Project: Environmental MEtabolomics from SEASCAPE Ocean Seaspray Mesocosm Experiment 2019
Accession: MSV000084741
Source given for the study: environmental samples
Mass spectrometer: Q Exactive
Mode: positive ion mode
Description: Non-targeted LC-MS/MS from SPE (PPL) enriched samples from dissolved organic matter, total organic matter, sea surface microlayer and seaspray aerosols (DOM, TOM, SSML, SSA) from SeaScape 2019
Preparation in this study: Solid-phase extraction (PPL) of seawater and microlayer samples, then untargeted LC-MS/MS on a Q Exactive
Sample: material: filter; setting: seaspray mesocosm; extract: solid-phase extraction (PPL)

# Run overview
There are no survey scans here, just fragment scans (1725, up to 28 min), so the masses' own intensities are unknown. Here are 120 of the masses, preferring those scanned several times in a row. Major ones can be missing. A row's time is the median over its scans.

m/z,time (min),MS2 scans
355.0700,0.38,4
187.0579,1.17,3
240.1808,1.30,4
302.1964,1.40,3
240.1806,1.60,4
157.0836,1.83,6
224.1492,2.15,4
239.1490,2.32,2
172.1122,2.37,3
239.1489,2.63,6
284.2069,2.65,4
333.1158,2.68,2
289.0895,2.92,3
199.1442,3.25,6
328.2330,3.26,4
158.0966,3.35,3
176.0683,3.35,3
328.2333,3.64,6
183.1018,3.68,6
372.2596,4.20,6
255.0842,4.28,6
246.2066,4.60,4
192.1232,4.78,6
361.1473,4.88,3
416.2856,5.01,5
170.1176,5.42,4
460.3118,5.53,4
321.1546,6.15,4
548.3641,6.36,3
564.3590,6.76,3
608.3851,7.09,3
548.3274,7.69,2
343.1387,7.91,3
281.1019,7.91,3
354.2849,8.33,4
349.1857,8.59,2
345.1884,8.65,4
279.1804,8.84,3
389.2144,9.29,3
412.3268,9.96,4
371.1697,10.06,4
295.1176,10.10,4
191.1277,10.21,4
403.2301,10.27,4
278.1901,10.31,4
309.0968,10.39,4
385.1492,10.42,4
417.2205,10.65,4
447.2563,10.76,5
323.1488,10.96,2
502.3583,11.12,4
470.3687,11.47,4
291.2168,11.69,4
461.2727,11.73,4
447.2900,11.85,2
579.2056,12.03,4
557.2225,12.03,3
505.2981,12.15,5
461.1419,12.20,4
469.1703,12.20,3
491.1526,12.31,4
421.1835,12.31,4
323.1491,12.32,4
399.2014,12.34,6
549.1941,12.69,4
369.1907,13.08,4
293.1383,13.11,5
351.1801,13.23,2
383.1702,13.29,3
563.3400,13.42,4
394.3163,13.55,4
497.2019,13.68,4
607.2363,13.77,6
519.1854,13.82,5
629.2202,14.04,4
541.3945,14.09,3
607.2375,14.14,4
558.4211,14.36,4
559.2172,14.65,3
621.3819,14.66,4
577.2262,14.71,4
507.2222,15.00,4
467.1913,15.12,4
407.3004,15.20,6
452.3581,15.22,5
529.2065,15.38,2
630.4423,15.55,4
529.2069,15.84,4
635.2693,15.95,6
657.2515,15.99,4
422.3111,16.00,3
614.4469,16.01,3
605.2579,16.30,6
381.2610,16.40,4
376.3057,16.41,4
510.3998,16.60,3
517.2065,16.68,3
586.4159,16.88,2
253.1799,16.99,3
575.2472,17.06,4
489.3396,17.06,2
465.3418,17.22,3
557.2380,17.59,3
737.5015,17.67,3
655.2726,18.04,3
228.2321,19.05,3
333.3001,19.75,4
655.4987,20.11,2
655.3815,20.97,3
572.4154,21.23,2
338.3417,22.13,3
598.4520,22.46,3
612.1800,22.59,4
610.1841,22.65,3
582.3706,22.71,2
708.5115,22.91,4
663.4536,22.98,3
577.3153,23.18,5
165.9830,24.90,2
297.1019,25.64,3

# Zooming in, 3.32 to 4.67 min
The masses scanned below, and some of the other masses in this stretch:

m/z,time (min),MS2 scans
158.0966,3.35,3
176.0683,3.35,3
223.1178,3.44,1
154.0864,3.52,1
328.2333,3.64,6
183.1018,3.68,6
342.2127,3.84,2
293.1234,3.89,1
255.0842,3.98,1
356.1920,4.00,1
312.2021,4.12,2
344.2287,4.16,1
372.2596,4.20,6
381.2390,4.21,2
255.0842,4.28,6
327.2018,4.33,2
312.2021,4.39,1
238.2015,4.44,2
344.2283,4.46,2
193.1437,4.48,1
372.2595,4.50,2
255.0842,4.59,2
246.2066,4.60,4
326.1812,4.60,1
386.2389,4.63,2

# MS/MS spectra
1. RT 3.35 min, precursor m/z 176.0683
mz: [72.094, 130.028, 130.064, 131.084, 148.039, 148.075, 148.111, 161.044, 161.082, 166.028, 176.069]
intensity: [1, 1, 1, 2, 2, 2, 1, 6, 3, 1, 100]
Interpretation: Ion formula probably C8H11NNaO2+. A better scan would help confirm this.

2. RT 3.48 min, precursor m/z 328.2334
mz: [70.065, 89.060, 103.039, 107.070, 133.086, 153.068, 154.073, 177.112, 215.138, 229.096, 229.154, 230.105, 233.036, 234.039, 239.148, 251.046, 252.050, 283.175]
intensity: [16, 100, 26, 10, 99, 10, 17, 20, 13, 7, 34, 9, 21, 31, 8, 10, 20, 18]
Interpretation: C14H34NO7+; most likely C14H30O7 as [M+NH4]+. No structure assigned. Likely class: Organooxygen compounds. A better scan would help confirm this.
Peaks:
- 283.175 = C12H27O7+ loss of C2H7N
- 239.148 = C10H23O6+ loss of C4H11NO
- 177.112 = C8H17O4+
- 133.086 = C6H13O3+
- 107.070 = C4H11O3+
- 103.039 = C4H7O3+
- 89.060 = C4H9O2+
Structure candidates for C14H30O7 [M+NH4]+, most likely first:
- 31% CCOCCOCCOCCOCCOCCOCCO
- 3% CCC(O)COCCOCCOCCOCCOCCO
- 66% other

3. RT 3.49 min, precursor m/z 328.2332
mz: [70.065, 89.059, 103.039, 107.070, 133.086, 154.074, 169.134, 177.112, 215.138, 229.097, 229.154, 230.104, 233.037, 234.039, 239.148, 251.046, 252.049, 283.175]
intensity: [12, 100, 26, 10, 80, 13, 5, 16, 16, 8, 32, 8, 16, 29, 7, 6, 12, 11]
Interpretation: C14H34NO7+; most likely C14H30O7 as [M+NH4]+. No structure assigned. Likely class: Organooxygen compounds. A better scan would help confirm this.
Peaks:
- 283.175 = C12H27O7+ loss of C2H7N
- 239.148 = C10H23O6+ loss of C4H11NO
- 177.112 = C8H17O4+
- 133.086 = C6H13O3+
- 107.070 = C4H11O3+
- 103.039 = C4H7O3+
- 89.059 = C4H9O2+
Structure candidates for C14H30O7 [M+NH4]+, most likely first:
- 31% CCOCCOCCOCCOCCOCCOCCO
- 3% CCC(O)COCCOCCOCCOCCOCCO
- 66% other

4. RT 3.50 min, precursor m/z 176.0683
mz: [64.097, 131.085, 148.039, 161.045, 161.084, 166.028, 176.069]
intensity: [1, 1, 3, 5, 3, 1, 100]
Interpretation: Ion formula probably C8H11NNaO2+. A better scan would help confirm this.

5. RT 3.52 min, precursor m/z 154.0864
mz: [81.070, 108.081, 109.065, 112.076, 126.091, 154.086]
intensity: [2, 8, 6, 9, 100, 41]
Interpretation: Composition C8H12NO2+; not identified further.
Peaks:
- 154.086 = precursor
- 126.091 = C7H12NO+ loss of CO
- 112.076 = C6H10NO+ loss of C2H2O
- 109.065 = C7H9O+ loss of CH3NO
- 108.081 = C7H10N+ loss of CH2O2

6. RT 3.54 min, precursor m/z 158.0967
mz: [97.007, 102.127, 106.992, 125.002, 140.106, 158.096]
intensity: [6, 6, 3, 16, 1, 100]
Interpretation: Ion formula probably C11H12N+. A better scan would help confirm this.

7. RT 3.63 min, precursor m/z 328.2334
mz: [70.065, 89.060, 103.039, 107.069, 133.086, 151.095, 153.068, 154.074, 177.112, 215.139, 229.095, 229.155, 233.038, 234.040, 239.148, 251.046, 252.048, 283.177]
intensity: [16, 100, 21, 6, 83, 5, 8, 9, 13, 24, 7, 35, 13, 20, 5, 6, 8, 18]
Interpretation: C14H34NO7+; most likely C14H30O7 as [M+NH4]+. No structure assigned. Likely class: Organooxygen compounds. A better scan would help confirm this.
Peaks:
- 177.112 = C8H17O4+
- 133.086 = C6H13O3+
- 107.069 = C4H11O3+
- 103.039 = C4H7O3+
- 89.060 = C4H9O2+
Structure candidates for C14H30O7 [M+NH4]+, most likely first:
- 31% CCOCCOCCOCCOCCOCCOCCO
- 3% CCC(O)COCCOCCOCCOCCOCCO
- 66% other

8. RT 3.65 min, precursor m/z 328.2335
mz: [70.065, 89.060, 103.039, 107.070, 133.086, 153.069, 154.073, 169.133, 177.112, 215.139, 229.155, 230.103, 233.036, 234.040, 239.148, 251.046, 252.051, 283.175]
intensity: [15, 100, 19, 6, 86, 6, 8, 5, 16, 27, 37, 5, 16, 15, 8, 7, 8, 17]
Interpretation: C14H34NO7+; most likely C14H30O7 as [M+NH4]+. No structure assigned. Likely class: Organooxygen compounds.
Peaks:
- 283.175 = C12H27O7+ loss of C2H7N
- 239.148 = C10H23O6+ loss of C4H11NO
- 177.112 = C8H17O4+
- 133.086 = C6H13O3+
- 107.070 = C4H11O3+
- 103.039 = C4H7O3+
- 89.060 = C4H9O2+
Structure candidates for C14H30O7 [M+NH4]+, most likely first:
- 48% CCOCCOCCOCCOCCOCCOCCO
- 3% CCC(O)COCCOCCOCCOCCOCCO
- 49% other

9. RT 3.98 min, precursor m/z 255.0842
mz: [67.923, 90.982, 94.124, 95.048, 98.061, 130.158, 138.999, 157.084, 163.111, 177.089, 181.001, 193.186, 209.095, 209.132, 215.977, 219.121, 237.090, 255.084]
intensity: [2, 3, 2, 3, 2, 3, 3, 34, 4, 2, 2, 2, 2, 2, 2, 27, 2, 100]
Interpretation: Ion formula probably C10H16NaO6+. A better scan would help confirm this.
Peaks:
- 255.084 = precursor
- 177.089 = C9H14NaO2+ loss of CH2O4
- 157.084 = C6H14NaO3+ loss of C4H2O3
- 138.999 = C4H4NaO4+
- 95.048 = C6H7O+

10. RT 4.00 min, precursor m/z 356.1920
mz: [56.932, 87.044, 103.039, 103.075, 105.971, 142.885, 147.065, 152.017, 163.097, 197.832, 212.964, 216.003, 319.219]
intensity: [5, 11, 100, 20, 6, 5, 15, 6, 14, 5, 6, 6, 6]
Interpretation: Ion formula probably C14H30NO9+.
Peaks:
- 163.097 = C7H15O4+
- 147.065 = C6H11O4+
- 103.075 = C5H11O2+
- 103.039 = C4H7O3+
- 87.044 = C4H7O2+
Structure candidates for C14H26O9 [M+NH4]+, most likely first:
- 22% CCOC(=O)COCCOCCOCCOCCOCC(=O)O
- 9% COC(=O)CCOCCOCCOCCOCCOCC(=O)O
- 8% COC(=O)COCCOCCOCCOCCOCC(=O)OC
- 3% O=CCOCCOCCOCCOCCOCCOCC(=O)O (in silico)
- 58% other

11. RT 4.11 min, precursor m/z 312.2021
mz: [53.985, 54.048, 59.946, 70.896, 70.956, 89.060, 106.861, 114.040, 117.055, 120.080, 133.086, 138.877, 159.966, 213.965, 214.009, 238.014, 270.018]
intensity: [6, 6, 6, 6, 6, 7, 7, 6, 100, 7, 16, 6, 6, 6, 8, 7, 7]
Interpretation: C13H30NO7+; most likely C13H26O7 as [M+NH4]+. No structure assigned. A better scan would help confirm this.
Peaks:
- 133.086 = C6H13O3+
- 117.055 = C5H9O3+
- 89.060 = C4H9O2+
Structure candidates for C13H26O7 [M+NH4]+, most likely first:
- 11% CCOCCOCCOCCOCCOCC(=O)OC
- 7% CCOC(=O)CCOCCOCCOCCOCCO
- 82% other

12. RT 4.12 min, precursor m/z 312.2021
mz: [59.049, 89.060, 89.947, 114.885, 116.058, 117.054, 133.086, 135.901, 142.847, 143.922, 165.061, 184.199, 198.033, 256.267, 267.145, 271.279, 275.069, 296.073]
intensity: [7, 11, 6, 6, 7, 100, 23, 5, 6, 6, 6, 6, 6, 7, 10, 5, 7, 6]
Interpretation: C13H30NO7+; most likely C13H26O7 as [M+NH4]+. No structure assigned. A better scan would help confirm this.
Peaks:
- 267.145 = C11H23O7+ loss of C2H7N
- 133.086 = C6H13O3+
- 117.054 = C5H9O3+
- 89.060 = C4H9O2+
- 59.049 = C3H7O+
Structure candidates for C13H26O7 [M+NH4]+, most likely first:
- 10% CCOCCOCCOCCOCCOCC(=O)OC
- 6% CCOC(=O)CCOCCOCCOCCOCCO
- 84% other

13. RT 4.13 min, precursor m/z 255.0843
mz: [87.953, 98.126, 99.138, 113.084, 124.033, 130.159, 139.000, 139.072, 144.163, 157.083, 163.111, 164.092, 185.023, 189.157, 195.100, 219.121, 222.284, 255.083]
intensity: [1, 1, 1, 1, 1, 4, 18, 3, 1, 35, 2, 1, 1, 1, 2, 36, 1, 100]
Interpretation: C10H16NaO6+; most likely C10H16O6 as [M+Na]+. No structure assigned. A better scan would help confirm this.
Peaks:
- 255.083 = precursor
- 157.083 = C6H14NaO3+ loss of C4H2O3
- 139.072 = C6H12NaO2+
- 139.000 = C4H4NaO4+
Structure candidates for C10H16O6 [M+Na]+, most likely first:
- 17% 4-[2,2-bis(hydroxymethyl)butoxy]-4-oxobut-2-enoic acid, CCC(CO)(CO)COC(=O)C=CC(=O)O
- 83% other

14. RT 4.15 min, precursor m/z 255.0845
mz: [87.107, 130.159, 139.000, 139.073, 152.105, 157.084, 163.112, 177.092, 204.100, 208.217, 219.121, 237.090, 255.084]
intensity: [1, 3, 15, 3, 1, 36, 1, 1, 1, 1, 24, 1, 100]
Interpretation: C10H16NaO6+; most likely C10H16O6 as [M+Na]+. No structure assigned. A better scan would help confirm this.
Peaks:
- 255.084 = precursor
- 157.084 = C6H14NaO3+ loss of C4H2O3
- 139.073 = C6H12NaO2+
- 139.000 = C4H4NaO4+
Structure candidates for C10H16O6 [M+Na]+, most likely first:
- 15% 4-[2,2-bis(hydroxymethyl)butoxy]-4-oxobut-2-enoic acid, CCC(CO)(CO)COC(=O)C=CC(=O)O
- 85% other

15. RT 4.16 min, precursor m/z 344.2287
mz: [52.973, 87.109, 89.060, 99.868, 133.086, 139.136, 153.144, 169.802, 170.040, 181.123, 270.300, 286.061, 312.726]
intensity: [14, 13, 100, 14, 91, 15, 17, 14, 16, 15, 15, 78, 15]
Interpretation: [M+NH4]+ of C14H30O8, probably heptaethylene glycol, OCCOCCOCCOCCOCCOCCOCCO. Likely class: Organooxygen compounds. A better scan would help confirm this.
Peaks:
- 181.123 = C11H17O2+
- 133.086 = C6H13O3+ (piece *CCOCCOCCO)
- 89.060 = C4H9O2+ (piece *CCOCCO)
Structure candidates for C14H30O8 [M+NH4]+, most likely first:
- 85% heptaethylene glycol, OCCOCCOCCOCCOCCOCCOCCO
- 15% other

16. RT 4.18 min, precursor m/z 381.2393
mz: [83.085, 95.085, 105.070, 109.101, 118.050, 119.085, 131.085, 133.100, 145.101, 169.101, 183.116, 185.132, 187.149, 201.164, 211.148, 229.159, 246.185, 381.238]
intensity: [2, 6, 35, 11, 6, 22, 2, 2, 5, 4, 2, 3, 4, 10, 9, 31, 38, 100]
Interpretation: Formula candidates: C20H33N2O5+ 0.73. Top candidate: [M+H]+ of C20H32N2O5. Assuming C20H33N2O5+: fragment formulas: 246.185 C16H24NO+, 229.159 C16H21O+, 201.164 C15H21+, 187.149 C14H19+, 185.132 C14H17+, 183.116 C14H15+, 169.101 C13H13+, 145.101 C11H13+, 133.100 C10H13+, 131.085 C10H11+, 119.085 C9H11+, 118.050 C4H8NO3+, 109.101 C8H13+, 105.070 C8H9+, 95.085 C7H11+, 83.085 C6H11+. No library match.

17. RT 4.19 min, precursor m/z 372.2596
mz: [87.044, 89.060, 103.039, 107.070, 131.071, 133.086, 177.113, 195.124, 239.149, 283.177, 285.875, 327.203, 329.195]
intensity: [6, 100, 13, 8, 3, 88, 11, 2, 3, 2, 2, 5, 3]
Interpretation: C16H38NO8+; most likely C16H34O8 as [M+NH4]+. No structure assigned. Likely class: Organooxygen compounds.
Peaks:
- 177.113 = C8H17O4+
- 133.086 = C6H13O3+
- 107.070 = C4H11O3+
- 103.039 = C4H7O3+
- 89.060 = C4H9O2+
- 87.044 = C4H7O2+

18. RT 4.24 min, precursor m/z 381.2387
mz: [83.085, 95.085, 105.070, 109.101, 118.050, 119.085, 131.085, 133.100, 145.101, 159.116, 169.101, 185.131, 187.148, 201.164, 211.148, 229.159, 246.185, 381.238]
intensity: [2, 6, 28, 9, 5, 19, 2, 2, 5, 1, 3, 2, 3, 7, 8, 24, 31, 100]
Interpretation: Level 4: C20H32N2O5 | [M+H]+.
Peaks:
- 381.238 = precursor
- 246.185 = C16H24NO+
- 229.159 = C16H21O+
- 201.164 = C15H21+
- 187.148 = C14H19+
- 169.101 = C13H13+
- 159.116 = C12H15+
- 145.101 = C11H13+
- 133.100 = C10H13+
- 131.085 = C10H11+
- 119.085 = C9H11+
- 118.050 = C4H8NO3+
- 109.101 = C8H13+
- 105.070 = C8H9+
- 95.085 = C7H11+
- 83.085 = C6H11+

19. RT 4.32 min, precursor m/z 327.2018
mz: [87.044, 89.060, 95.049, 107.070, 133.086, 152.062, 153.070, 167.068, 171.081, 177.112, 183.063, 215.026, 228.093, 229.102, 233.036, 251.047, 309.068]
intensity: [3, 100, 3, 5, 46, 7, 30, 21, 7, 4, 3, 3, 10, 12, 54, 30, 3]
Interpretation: [M+H]+ of C14H30O8, probably heptaethylene glycol, OCCOCCOCCOCCOCCOCCOCCO. Likely class: Organooxygen compounds.
Peaks:
- 171.081 = C12H11O+
- 153.070 = C12H9+
- 133.086 = C6H13O3+ (piece *CCOCCOCCO)
- 107.070 = C4H11O3+ (piece *OCCOCCO)
- 89.060 = C4H9O2+ (piece *CCOCCO)
Structure candidates for C14H30O8 [M+H]+, most likely first:
- 89% heptaethylene glycol, OCCOCCOCCOCCOCCOCCOCCO
- 11% other

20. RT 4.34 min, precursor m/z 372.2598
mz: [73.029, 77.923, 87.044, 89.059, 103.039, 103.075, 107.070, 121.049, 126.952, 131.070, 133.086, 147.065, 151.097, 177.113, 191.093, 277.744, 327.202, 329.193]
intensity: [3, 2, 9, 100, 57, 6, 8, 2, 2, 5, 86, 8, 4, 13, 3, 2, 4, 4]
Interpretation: C16H38NO8+; most likely C16H34O8 as [M+NH4]+. No structure assigned.
Peaks:
- 177.113 = C8H17O4+
- 147.065 = C6H11O4+
- 133.086 = C6H13O3+
- 131.070 = C6H11O3+
- 107.070 = C4H11O3+
- 103.075 = C5H11O2+
- 103.039 = C4H7O3+
- 89.059 = C4H9O2+
- 87.044 = C4H7O2+
Structure candidates for C16H34O8 [M+NH4]+, most likely first:
- 13% CCOCCOCCOCCOCCOCCOCCOCCO
- 87% other

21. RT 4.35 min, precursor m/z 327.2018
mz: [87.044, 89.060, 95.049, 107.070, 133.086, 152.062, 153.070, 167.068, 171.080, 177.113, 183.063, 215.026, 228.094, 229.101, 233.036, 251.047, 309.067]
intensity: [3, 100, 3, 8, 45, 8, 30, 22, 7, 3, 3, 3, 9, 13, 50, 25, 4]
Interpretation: [M+H]+ of C14H30O8, probably heptaethylene glycol, OCCOCCOCCOCCOCCOCCOCCO. Likely class: Organooxygen compounds.
Peaks:
- 171.080 = C12H11O+
- 153.070 = C12H9+
- 133.086 = C6H13O3+ (piece *CCOCCOCCO)
- 107.070 = C4H11O3+ (piece *OCCOCCO)
- 89.060 = C4H9O2+ (piece *CCOCCO)
Structure candidates for C14H30O8 [M+H]+, most likely first:
- 89% heptaethylene glycol, OCCOCCOCCOCCOCCOCCOCCO
- 11% other

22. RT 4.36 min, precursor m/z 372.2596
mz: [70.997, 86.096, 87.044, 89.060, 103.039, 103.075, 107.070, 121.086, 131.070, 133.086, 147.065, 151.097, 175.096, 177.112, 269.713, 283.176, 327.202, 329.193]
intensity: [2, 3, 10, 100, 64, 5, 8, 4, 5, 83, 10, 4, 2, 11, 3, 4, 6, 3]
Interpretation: C16H38NO8+; most likely C16H34O8 as [M+NH4]+. No structure assigned.
Peaks:
- 327.202 = C14H31O8+ loss of C2H7N
- 177.112 = C8H17O4+
- 147.065 = C6H11O4+
- 133.086 = C6H13O3+
- 131.070 = C6H11O3+
- 121.086 = C5H13O3+
- 107.070 = C4H11O3+
- 103.075 = C5H11O2+
- 103.039 = C4H7O3+
- 89.060 = C4H9O2+
- 87.044 = C4H7O2+
Structure candidates for C16H34O8 [M+NH4]+, most likely first:
- 13% CCOCCOCCOCCOCCOCCOCCOCCO
- 87% other

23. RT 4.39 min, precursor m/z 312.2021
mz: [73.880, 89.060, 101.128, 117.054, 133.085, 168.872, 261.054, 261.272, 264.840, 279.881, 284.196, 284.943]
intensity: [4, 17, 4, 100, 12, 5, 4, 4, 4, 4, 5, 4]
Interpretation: C13H30NO7+; most likely C13H26O7 as [M+NH4]+. No structure assigned. A better scan would help confirm this.
Peaks:
- 133.085 = C6H13O3+
- 117.054 = C5H9O3+
- 89.060 = C4H9O2+
Structure candidates for C13H26O7 [M+NH4]+, most likely first:
- 25% COCCOCCOCCOCCOCCC(=O)OC
- 75% other

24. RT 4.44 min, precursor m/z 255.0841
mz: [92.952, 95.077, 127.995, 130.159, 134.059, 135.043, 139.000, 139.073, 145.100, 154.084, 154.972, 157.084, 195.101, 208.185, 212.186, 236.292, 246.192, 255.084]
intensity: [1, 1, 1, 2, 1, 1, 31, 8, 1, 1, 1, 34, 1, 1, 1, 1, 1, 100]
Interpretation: C10H16NaO6+; most likely C10H16O6 as [M+Na]+. No structure assigned. A better scan would help confirm this.
Peaks:
- 255.084 = precursor
- 157.084 = C6H14NaO3+ loss of C4H2O3
- 139.073 = C6H12NaO2+
- 139.000 = C4H4NaO4+
Structure candidates for C10H16O6 [M+Na]+, most likely first:
- 17% 4-[2,2-bis(hydroxymethyl)butoxy]-4-oxobut-2-enoic acid, CCC(CO)(CO)COC(=O)C=CC(=O)O
- 83% other

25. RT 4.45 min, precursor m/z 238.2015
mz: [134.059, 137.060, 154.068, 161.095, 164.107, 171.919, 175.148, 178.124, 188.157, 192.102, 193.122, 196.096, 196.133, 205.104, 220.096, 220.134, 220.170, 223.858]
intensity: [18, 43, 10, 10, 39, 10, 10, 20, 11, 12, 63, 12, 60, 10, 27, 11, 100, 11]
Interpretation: Formula: undetermined. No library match.

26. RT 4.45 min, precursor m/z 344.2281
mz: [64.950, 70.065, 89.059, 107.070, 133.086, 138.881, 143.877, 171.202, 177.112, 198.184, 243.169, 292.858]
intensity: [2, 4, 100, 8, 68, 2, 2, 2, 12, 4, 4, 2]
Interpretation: heptaethylene glycol, OCCOCCOCCOCCOCCOCCOCCO; C14H30O8, [M+NH4]+. No standard was run. Likely class: Organooxygen compounds.
Peaks:
- 177.112 = C8H17O4+ (piece *CCOCCOCCOCCO)
- 133.086 = C6H13O3+ (piece *CCOCCOCCO)
- 107.070 = C4H11O3+ (piece *OCCOCCO)
- 89.059 = C4H9O2+ (piece *CCOCCO)
Structure candidates for C14H30O8 [M+NH4]+, most likely first:
- 93% heptaethylene glycol, OCCOCCOCCOCCOCCOCCOCCO
- 7% other

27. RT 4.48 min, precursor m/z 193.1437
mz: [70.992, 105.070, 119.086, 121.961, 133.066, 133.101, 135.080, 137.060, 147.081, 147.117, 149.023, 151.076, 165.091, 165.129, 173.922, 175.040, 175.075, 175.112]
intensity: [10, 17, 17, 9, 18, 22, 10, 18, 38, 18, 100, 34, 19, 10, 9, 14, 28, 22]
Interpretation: Formula: undetermined. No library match.

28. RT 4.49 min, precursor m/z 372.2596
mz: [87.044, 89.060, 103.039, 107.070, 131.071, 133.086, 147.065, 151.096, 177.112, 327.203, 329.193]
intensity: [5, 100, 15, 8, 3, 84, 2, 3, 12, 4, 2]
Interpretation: C16H38NO8+; most likely C16H34O8 as [M+NH4]+. No structure assigned. Likely class: Organooxygen compounds.
Peaks:
- 177.112 = C8H17O4+
- 133.086 = C6H13O3+
- 107.070 = C4H11O3+
- 103.039 = C4H7O3+
- 89.060 = C4H9O2+
- 87.044 = C4H7O2+

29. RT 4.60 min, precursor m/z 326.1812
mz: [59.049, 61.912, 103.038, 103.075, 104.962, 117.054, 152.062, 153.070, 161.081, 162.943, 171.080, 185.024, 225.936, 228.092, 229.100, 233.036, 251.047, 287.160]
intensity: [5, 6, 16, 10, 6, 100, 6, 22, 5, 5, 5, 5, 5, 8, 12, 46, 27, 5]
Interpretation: Ion formula probably C13H28NO8+. This ion alone may not settle the call.
Peaks:
- 171.080 = C12H11O+
- 161.081 = C7H13O4+
- 153.070 = C12H9+
- 117.054 = C5H9O3+
- 103.075 = C5H11O2+
- 103.038 = C4H7O3+
- 59.049 = C3H7O+

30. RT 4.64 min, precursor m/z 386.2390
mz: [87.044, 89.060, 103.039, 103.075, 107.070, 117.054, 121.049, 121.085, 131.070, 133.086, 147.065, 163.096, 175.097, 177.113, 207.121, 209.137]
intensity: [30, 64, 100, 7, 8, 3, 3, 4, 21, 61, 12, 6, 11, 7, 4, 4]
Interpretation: C16H36NO9+; most likely C16H32O9 as [M+NH4]+. No structure assigned. Likely class: Carboxylic acids and derivatives.
Peaks:
- 177.113 = C8H17O4+
- 175.097 = C8H15O4+
- 163.096 = C7H15O4+
- 147.065 = C6H11O4+
- 133.086 = C6H13O3+
- 131.070 = C6H11O3+
- 107.070 = C4H11O3+
- 103.075 = C5H11O2+
- 103.039 = C4H7O3+
- 89.060 = C4H9O2+
- 87.044 = C4H7O2+
Structure candidates for C16H32O9 [M+NH4]+, most likely first:
- 47% CCOC(=O)COCCOCCOCCOCCOCCOCCO
- 4% COC(=O)CCOCCOCCOCCOCCOCCOCCO
- 3% OCCOCCOCCOC=COCCOCCOCCOCCO (in silico)
- 46% other

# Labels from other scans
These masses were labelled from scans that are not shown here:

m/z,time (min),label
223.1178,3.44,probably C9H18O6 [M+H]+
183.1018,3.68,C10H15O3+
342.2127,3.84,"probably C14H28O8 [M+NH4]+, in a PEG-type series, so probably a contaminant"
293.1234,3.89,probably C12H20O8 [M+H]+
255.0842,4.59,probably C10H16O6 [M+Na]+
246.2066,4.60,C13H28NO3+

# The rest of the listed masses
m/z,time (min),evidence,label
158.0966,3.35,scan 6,tentatively C11H12N+
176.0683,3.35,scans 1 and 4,tentatively C8H11NNaO2+
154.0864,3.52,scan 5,C8H12NO2+
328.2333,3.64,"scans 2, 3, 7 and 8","probably C14H30O7 [M+NH4]+, in a PEG-type series, so probably a contaminant"
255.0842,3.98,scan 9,tentatively C10H16NaO6+
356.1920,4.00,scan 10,tentatively C14H30NO9+
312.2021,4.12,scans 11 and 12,probably C13H26O7 [M+NH4]+
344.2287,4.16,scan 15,"likely heptaethylene glycol, C14H30O8 [M+NH4]+, usually a lab contaminant"
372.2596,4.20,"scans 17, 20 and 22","probably C16H34O8 [M+NH4]+, in a PEG-type series, so probably a contaminant"
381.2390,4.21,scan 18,probably C20H32N2O5 [M+H]+
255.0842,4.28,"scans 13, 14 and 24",probably C10H16O6 [M+Na]+
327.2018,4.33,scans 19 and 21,"likely heptaethylene glycol, C14H30O8 [M+H]+, usually a lab contaminant"
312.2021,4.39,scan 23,probably C13H26O7 [M+NH4]+
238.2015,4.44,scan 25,not assigned
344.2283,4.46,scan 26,"heptaethylene glycol, C14H30O8 [M+NH4]+, usually a lab contaminant"
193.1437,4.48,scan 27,not assigned
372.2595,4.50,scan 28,"probably C16H34O8 [M+NH4]+, in a PEG-type series, so probably a contaminant"
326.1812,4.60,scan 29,tentatively C13H28NO8+
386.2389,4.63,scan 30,"probably C16H32O9 [M+NH4]+, in a PEG-type series, so probably a contaminant"